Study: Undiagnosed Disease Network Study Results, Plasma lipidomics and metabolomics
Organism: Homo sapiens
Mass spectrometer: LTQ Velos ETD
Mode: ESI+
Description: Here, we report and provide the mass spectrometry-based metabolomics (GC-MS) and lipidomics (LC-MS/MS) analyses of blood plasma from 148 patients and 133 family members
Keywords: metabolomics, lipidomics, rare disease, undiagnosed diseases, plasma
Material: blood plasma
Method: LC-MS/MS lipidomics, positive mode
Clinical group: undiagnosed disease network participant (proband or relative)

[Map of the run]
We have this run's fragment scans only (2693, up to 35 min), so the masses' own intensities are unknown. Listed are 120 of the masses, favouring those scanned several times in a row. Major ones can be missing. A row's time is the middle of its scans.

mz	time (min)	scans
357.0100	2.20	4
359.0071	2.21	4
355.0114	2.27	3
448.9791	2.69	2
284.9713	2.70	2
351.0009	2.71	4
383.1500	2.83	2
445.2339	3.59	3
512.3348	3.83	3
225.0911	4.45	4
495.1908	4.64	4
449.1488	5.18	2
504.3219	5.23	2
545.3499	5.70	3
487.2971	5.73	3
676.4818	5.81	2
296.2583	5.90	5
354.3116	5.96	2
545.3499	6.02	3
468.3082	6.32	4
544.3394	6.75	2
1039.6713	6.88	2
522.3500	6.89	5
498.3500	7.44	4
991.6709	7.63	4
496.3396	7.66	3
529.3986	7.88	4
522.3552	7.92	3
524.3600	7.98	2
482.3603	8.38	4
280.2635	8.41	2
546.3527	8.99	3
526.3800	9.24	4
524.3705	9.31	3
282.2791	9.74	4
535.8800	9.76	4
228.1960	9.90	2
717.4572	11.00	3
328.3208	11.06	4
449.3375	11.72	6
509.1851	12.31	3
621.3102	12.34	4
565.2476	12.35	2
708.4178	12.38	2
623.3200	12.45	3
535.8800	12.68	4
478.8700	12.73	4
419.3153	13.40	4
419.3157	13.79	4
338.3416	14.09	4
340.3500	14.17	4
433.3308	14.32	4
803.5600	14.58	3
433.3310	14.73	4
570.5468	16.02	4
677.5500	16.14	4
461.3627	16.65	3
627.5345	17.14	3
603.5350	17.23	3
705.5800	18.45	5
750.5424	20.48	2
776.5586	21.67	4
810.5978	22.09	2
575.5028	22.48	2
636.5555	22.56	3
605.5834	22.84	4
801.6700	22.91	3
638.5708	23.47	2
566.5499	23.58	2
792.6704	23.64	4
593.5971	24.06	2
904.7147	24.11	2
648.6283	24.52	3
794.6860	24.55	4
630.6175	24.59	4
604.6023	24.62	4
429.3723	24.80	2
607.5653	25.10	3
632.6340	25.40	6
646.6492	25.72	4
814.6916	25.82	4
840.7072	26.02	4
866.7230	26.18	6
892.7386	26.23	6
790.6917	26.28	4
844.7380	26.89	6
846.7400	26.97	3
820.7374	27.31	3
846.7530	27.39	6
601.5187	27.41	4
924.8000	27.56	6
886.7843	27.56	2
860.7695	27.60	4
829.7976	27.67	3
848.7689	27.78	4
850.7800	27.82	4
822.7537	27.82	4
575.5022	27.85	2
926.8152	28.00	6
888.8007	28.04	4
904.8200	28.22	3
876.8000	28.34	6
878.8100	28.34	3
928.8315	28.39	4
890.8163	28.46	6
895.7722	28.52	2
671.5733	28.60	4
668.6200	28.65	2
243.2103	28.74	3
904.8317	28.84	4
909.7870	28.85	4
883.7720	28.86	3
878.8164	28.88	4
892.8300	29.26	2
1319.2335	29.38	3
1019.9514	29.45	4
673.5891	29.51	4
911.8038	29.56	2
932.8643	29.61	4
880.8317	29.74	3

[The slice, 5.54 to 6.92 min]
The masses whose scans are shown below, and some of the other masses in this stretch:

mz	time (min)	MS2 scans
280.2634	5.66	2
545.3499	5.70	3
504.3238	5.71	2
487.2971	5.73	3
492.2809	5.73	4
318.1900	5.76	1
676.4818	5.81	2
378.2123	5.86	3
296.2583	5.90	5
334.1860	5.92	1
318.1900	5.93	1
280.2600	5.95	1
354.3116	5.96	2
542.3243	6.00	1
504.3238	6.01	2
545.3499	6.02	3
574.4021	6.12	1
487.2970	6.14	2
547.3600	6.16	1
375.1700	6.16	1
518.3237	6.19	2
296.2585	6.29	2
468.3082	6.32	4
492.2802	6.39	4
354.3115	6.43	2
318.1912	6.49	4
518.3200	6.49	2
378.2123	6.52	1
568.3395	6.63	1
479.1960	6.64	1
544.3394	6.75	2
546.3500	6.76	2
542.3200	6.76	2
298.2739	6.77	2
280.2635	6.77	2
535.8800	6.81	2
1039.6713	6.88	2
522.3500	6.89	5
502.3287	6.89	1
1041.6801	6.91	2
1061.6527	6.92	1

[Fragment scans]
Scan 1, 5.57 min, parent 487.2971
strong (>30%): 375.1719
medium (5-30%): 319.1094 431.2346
[M+H]+ of C29H43O4P; best candidate, uncertain: CC(C)(C)c1cc2c(c(C(C)(C)C)c1)OP(=O)(O)Oc1c(cc(C(C)(C)C)cc1C(C)(C)C)C2. Class: Organic phosphoric acids and derivatives.
Peak formulas, by exact mass:
- 319.1094: C17H20O4P+ loss of C12H24
- 375.1719: C21H28O4P+ loss of C8H16
- 431.2346: C25H36O4P+ loss of C4H8
Candidates for C29H43O4P [M+H]+, with the chance of each:
- CC(C)(C)c1cc2c(c(C(C)(C)C)c1)OP(=O)(O)Oc1c(cc(C(C)(C)C)cc1C(C)(C)C)C2, p=0.53
- CC(C)(C)c1ccc2c(C(C)(C)C)c1Cc1c(C(C)(C)C)ccc(c1C(C)(C)C)OP(=O)(O)O2, p=0.04
- COP1(=O)Oc2c(cc(C(C)(C)C)cc2C(C)(C)C)-c2cc(C(C)(C)C)cc(C(C)(C)C)c2O1, p=0.04
- CC(C)(C)c1cc2c(c(C(C)(C)C)c1)Cc1c(cc(C(C)(C)C)cc1C(C)(C)C)OP(=O)(O)O2, p=0.04
- something else, p=0.35

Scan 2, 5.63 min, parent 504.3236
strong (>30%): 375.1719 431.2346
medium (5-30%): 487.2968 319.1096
Appears at about the same time as scan 1, and together they fit one molecule, C29H43O4P, as [M+H]+ there and [M+NH4]+ here. The ion is then C29H47NO4P+.
Peak formulas, by exact mass:
- 319.1096: C17H20O4P+ loss of C12H27N
- 375.1719: C21H28O4P+ loss of C8H19N
- 431.2346: C25H36O4P+ loss of C4H11N
- 487.2968: C29H44O4P+ loss of NH3
Candidates for C29H43O4P [M+NH4]+, with the chance of each:
- CC(C)(C)c1cc2c(c(C(C)(C)C)c1)OP(=O)(O)Oc1c(cc(C(C)(C)C)cc1C(C)(C)C)C2, p=0.47
- something else, p=0.53

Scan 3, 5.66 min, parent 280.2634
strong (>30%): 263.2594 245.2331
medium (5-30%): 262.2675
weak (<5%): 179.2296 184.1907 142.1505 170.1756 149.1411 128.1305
The ion is C18H34NO+. A better scan would help confirm this.

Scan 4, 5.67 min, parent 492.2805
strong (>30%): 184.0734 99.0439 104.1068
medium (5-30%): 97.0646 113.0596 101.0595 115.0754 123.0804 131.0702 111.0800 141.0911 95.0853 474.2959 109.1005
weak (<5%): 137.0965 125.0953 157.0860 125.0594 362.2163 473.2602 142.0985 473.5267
By mass alone: 141.0911 C8H13O2+, 131.0702 C6H11O3+, 123.0804 C8H11O+, 115.0754 C6H11O2+, 113.0596 C6H9O2+, 104.1068 C5H14NO+, 101.0595 C5H9O2+, 99.0439 C5H7O2+, 97.0646 C6H9O+, 95.0853 C7H11+. Possible markers: 104.1068 (choline).

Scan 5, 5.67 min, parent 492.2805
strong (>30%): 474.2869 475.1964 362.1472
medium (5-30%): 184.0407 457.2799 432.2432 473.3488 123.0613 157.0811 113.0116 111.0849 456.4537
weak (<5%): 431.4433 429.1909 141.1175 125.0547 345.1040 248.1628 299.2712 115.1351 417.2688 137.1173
Tentative composition C23H42NO10+. A better scan would help confirm this.

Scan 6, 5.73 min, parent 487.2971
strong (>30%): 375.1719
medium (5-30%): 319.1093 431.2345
[M+H]+ of C29H43O4P; best candidate, uncertain: CC(C)(C)c1cc2c(c(C(C)(C)C)c1)OP(=O)(O)Oc1c(cc(C(C)(C)C)cc1C(C)(C)C)C2. Class: Organic phosphoric acids and derivatives.
Peak formulas, by exact mass:
- 319.1093: C17H20O4P+ loss of C12H24
- 375.1719: C21H28O4P+ loss of C8H16
- 431.2345: C25H36O4P+ loss of C4H8
Candidates for C29H43O4P [M+H]+, with the chance of each:
- CC(C)(C)c1cc2c(c(C(C)(C)C)c1)OP(=O)(O)Oc1c(cc(C(C)(C)C)cc1C(C)(C)C)C2, p=0.54
- CC(C)(C)c1ccc2c(C(C)(C)C)c1Cc1c(C(C)(C)C)ccc(c1C(C)(C)C)OP(=O)(O)O2, p=0.04
- COP1(=O)Oc2c(cc(C(C)(C)C)cc2C(C)(C)C)-c2cc(C(C)(C)C)cc(C(C)(C)C)c2O1, p=0.04
- CC(C)(C)c1cc2c(c(C(C)(C)C)c1)Cc1c(cc(C(C)(C)C)cc1C(C)(C)C)OP(=O)(O)O2, p=0.04
- something else, p=0.34

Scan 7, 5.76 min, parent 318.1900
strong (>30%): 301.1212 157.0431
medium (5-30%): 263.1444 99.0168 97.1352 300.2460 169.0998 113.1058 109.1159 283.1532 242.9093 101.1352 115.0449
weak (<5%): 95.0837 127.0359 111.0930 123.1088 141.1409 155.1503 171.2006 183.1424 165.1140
Tentative composition C15H28NO6+. A better scan would help confirm this.

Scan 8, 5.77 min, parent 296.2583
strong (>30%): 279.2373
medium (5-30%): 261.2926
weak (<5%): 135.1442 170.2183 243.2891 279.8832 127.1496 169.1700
The ion is C18H34NO2+. A better scan would help confirm this. Much of the strong signal is not assigned to this ion.

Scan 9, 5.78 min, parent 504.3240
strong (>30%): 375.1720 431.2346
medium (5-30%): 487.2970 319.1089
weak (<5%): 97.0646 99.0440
This mass peaks at the same time as that of scan 1, and together they fit one molecule, C29H43O4P, as [M+H]+ there and [M+NH4]+ here. So this ion is probably C29H47NO4P+.
Peak formulas, by exact mass:
- 319.1089: C17H20O4P+ loss of C12H27N
- 375.1720: C21H28O4P+ loss of C8H19N
- 431.2346: C25H36O4P+ loss of C4H11N
- 487.2970: C29H44O4P+ loss of NH3
Candidates for C29H43O4P [M+NH4]+, with the chance of each:
- CC(C)(C)c1cc2c(c(C(C)(C)C)c1)OP(=O)(O)Oc1c(cc(C(C)(C)C)cc1C(C)(C)C)C2, p=0.47
- something else, p=0.53

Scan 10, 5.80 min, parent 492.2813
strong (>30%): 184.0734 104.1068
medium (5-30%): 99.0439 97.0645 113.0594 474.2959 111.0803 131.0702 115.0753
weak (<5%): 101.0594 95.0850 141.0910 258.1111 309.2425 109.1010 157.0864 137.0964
By mass alone: 131.0702 C6H11O3+, 115.0753 C6H11O2+, 113.0594 C6H9O2+, 111.0803 C7H11O+, 104.1068 C5H14NO+, 99.0439 C5H7O2+, 97.0645 C6H9O+. Possible markers: 104.1068 (choline).

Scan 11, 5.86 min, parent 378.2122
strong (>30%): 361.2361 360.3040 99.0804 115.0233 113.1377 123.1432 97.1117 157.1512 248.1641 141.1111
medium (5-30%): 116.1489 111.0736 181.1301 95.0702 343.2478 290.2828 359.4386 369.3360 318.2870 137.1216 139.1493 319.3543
By mass alone: 99.0804 C6H11O+.

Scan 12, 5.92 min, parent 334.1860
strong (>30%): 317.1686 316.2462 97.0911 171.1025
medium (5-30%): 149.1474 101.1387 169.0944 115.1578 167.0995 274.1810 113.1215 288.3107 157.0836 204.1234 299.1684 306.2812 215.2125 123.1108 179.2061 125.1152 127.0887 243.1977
The ion is C15H28NO7+. A better scan would help confirm this.

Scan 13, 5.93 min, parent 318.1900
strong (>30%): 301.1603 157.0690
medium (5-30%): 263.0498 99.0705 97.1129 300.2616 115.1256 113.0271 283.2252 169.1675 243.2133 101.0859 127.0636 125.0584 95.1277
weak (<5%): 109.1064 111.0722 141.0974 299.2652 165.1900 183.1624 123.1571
Tentative composition C15H28NO6+. A better scan would help confirm this.

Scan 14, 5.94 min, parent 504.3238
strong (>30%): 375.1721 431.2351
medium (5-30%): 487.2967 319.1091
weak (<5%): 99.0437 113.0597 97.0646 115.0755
Tentative composition C29H47NO4P+.
Peak formulas, by exact mass:
- 319.1091: C17H20O4P+ loss of C12H27N
- 375.1721: C21H28O4P+ loss of C8H19N
- 431.2351: C25H36O4P+ loss of C4H11N
- 487.2967: C29H44O4P+ loss of NH3
Candidates for C29H43O4P [M+NH4]+, with the chance of each:
- CC(C)(C)c1cc2c(c(C(C)(C)C)c1)OP(=O)(O)Oc1c(cc(C(C)(C)C)cc1C(C)(C)C)C2, p=0.47
- something else, p=0.53

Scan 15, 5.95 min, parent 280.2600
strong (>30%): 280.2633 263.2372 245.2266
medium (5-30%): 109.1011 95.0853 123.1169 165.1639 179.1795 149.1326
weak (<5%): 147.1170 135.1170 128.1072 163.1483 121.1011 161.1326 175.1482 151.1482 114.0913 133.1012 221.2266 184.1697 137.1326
Not annotated.

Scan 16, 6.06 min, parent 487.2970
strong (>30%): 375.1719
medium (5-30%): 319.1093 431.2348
[M+H]+ of C29H43O4P; best candidate, uncertain: CC(C)(C)c1cc2c(c(C(C)(C)C)c1)OP(=O)(O)Oc1c(cc(C(C)(C)C)cc1C(C)(C)C)C2. Class: Organic phosphoric acids and derivatives.
Peak formulas, by exact mass:
- 319.1093: C17H20O4P+ loss of C12H24
- 375.1719: C21H28O4P+ loss of C8H16
- 431.2348: C25H36O4P+ loss of C4H8
Candidates for C29H43O4P [M+H]+, with the chance of each:
- CC(C)(C)c1cc2c(c(C(C)(C)C)c1)OP(=O)(O)Oc1c(cc(C(C)(C)C)cc1C(C)(C)C)C2, p=0.54
- CC(C)(C)c1ccc2c(C(C)(C)C)c1Cc1c(C(C)(C)C)ccc(c1C(C)(C)C)OP(=O)(O)O2, p=0.04
- COP1(=O)Oc2c(cc(C(C)(C)C)cc2C(C)(C)C)-c2cc(C(C)(C)C)cc(C(C)(C)C)c2O1, p=0.04
- CC(C)(C)c1cc2c(c(C(C)(C)C)c1)Cc1c(cc(C(C)(C)C)cc1C(C)(C)C)OP(=O)(O)O2, p=0.04
- something else, p=0.34

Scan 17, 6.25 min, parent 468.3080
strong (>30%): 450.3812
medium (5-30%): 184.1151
Tentative composition C22H47NO7P+. A better scan would help confirm this. Much of the strong signal is not assigned to this ion.

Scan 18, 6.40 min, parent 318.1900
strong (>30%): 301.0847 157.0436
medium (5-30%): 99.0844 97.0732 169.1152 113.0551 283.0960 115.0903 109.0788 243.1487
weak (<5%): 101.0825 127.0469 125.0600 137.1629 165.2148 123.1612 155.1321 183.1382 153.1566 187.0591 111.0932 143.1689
Tentative composition C15H28NO6+. A better scan would help confirm this.

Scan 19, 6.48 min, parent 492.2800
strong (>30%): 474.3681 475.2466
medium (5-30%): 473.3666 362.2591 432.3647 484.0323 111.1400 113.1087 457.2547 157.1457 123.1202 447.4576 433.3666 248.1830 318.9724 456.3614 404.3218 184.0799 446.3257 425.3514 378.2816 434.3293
The ion is C23H42NO10+. A better scan would help confirm this.

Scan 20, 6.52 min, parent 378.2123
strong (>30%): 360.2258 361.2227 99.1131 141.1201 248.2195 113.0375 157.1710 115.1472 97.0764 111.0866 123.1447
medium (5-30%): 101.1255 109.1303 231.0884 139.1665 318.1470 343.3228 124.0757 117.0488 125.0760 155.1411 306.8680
By mass alone: 124.0757 C7H10NO+, 97.0764 C5H9N2+.

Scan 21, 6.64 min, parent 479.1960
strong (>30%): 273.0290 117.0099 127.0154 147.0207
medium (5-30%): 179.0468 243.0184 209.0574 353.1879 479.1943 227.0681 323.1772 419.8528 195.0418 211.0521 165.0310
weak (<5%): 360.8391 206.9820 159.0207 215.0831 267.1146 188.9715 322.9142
Likely formula C21H36O8P2 ([M+H]+, ion C21H37O8P2+).
Peak formulas, by exact mass:
- 127.0154: C2H8O4P+
- 147.0207: C5H8O3P+
- 165.0310: C5H10O4P+
- 179.0468: C6H12O4P+
- 195.0418: C6H12O5P+
- 206.9820: C2H9O7P2+
- 209.0574: C7H14O5P+
- 211.0521: C10H12O3P+
- 243.0184: C6H13O6P2+
- 273.0290: C7H15O7P2+
- 323.1772: C18H28O3P+ loss of C3H9O5P
- 353.1879: C19H30O4P+ loss of C2H7O4P
- 479.1943: precursor
Candidates for C21H36O8P2 [M+H]+, with the chance of each:
- COP(=O)(OC)OCC1(CO)COP(Oc2ccc(C(C)(C)C)cc2C(C)(C)C)OC1 (in silico), p=0.13
- something else, p=0.87

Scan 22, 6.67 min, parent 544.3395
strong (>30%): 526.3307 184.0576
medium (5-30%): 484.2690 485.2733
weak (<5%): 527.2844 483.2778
The ion is C28H51NO7P+. A better scan would help confirm this.

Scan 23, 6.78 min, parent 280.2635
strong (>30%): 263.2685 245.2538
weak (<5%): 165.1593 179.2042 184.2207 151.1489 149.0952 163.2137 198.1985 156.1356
The ion is C18H34NO+. A better scan would help confirm this. Much of the strong signal is not assigned to this ion.

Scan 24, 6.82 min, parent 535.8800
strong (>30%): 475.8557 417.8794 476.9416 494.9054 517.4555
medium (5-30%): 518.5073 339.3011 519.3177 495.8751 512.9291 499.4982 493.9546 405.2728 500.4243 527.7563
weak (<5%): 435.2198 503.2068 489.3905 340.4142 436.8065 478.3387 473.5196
Reads as inorganic or metal-containing ion. A better scan would help confirm this.

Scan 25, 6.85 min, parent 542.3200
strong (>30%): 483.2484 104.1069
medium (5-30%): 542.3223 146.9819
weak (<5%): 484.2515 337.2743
Likely formula C26H50NO7P ([M+Na]+, ion C26H50NNaO7P+). Class: Glycerophospholipids.
Peak formulas, by exact mass:
- 104.1069: C5H14NO+
- 146.9819: C2H5NaO4P+
- 483.2484: C23H41NaO7P+ loss of C3H9N
- 542.3223: precursor

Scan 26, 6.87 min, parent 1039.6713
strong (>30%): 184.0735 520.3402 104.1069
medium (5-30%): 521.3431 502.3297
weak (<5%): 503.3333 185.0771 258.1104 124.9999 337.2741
Tentative composition C52H101N2O14P2+. Class: Glycerophospholipids.
Peak formulas, by exact mass:
- 104.1069: C5H14NO+
- 184.0735: C5H15NO4P+

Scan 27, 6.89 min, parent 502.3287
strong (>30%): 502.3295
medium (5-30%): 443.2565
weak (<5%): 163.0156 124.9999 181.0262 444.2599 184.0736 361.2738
Tentative composition C26H49NO6P+.
Peak formulas, by exact mass:
- 124.9999: C2H6O4P+
- 163.0156: C5H8O4P+
- 181.0262: C5H10O5P+
- 184.0736: C5H15NO4P+
- 443.2565: C23H40O6P+ loss of C3H9N
- 502.3295: precursor

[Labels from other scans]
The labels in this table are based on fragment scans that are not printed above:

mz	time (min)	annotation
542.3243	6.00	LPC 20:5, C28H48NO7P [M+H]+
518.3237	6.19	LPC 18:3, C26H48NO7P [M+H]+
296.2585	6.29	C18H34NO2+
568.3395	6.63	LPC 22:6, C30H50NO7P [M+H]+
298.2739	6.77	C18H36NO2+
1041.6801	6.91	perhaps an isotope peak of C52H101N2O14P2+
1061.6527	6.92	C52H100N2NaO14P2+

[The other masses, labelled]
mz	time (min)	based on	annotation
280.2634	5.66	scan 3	probably C18H34NO+
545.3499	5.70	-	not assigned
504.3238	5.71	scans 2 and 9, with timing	probably [M+NH4]+ of the molecule that gives 487.2971 (C29H43O4P), usually a lab contaminant
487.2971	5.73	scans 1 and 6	tentatively CC(C)(C)c1cc2c(c(C(C)(C)C)c1)OP(=O)(O)Oc1c(cc(C(C)(C)C)cc1C(C)(C)C)C2, C29H43O4P [M+H]+, usually a lab contaminant
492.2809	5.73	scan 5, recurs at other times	tentatively C23H42NO10+ (perhaps background, or a peak's tail)
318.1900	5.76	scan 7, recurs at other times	tentatively C15H28NO6+ (perhaps background, or a peak's tail)
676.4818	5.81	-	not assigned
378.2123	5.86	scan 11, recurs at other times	not assigned (perhaps background, or a peak's tail)
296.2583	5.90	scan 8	probably C18H34NO2+ (the spectrum may be mixed)
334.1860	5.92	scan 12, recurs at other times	probably C15H28NO7+ (perhaps background, or a peak's tail)
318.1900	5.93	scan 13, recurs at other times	tentatively C15H28NO6+ (perhaps background, or a peak's tail)
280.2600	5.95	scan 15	not assigned
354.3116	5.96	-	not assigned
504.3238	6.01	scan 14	tentatively C29H47NO4P+
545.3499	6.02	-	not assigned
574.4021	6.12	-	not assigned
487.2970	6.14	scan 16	tentatively CC(C)(C)c1cc2c(c(C(C)(C)C)c1)OP(=O)(O)Oc1c(cc(C(C)(C)C)cc1C(C)(C)C)C2, C29H43O4P [M+H]+, usually a lab contaminant
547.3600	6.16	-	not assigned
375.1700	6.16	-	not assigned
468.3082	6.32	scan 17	tentatively C22H47NO7P+ (the spectrum may be mixed)
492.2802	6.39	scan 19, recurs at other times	probably C23H42NO10+ (perhaps background, or a peak's tail)
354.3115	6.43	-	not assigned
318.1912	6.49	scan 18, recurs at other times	tentatively C15H28NO6+ (perhaps background, or a peak's tail)
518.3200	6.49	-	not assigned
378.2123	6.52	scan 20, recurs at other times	not assigned (perhaps background, or a peak's tail)
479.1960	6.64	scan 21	probably C21H36O8P2 [M+H]+
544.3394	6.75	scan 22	probably C28H51NO7P+
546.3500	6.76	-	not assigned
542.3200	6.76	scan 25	probably C26H50NO7P [M+Na]+
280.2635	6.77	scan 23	probably C18H34NO+ (the spectrum may be mixed)
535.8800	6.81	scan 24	probably an inorganic or metal-containing ion
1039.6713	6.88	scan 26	tentatively C52H101N2O14P2+
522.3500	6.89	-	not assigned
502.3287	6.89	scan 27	tentatively C26H49NO6P+

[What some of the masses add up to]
- At 5.73 min, 2 masses probably come from one molecule, tentatively CC(C)(C)c1cc2c(c(C(C)(C)C)c1)OP(=O)(O)Oc1c(cc(C(C)(C)C)cc1C(C)(C)C)C2 (C29H43O4P), usually a lab contaminant: 487.2971 [M+H]+ and 504.3238 [M+NH4]+.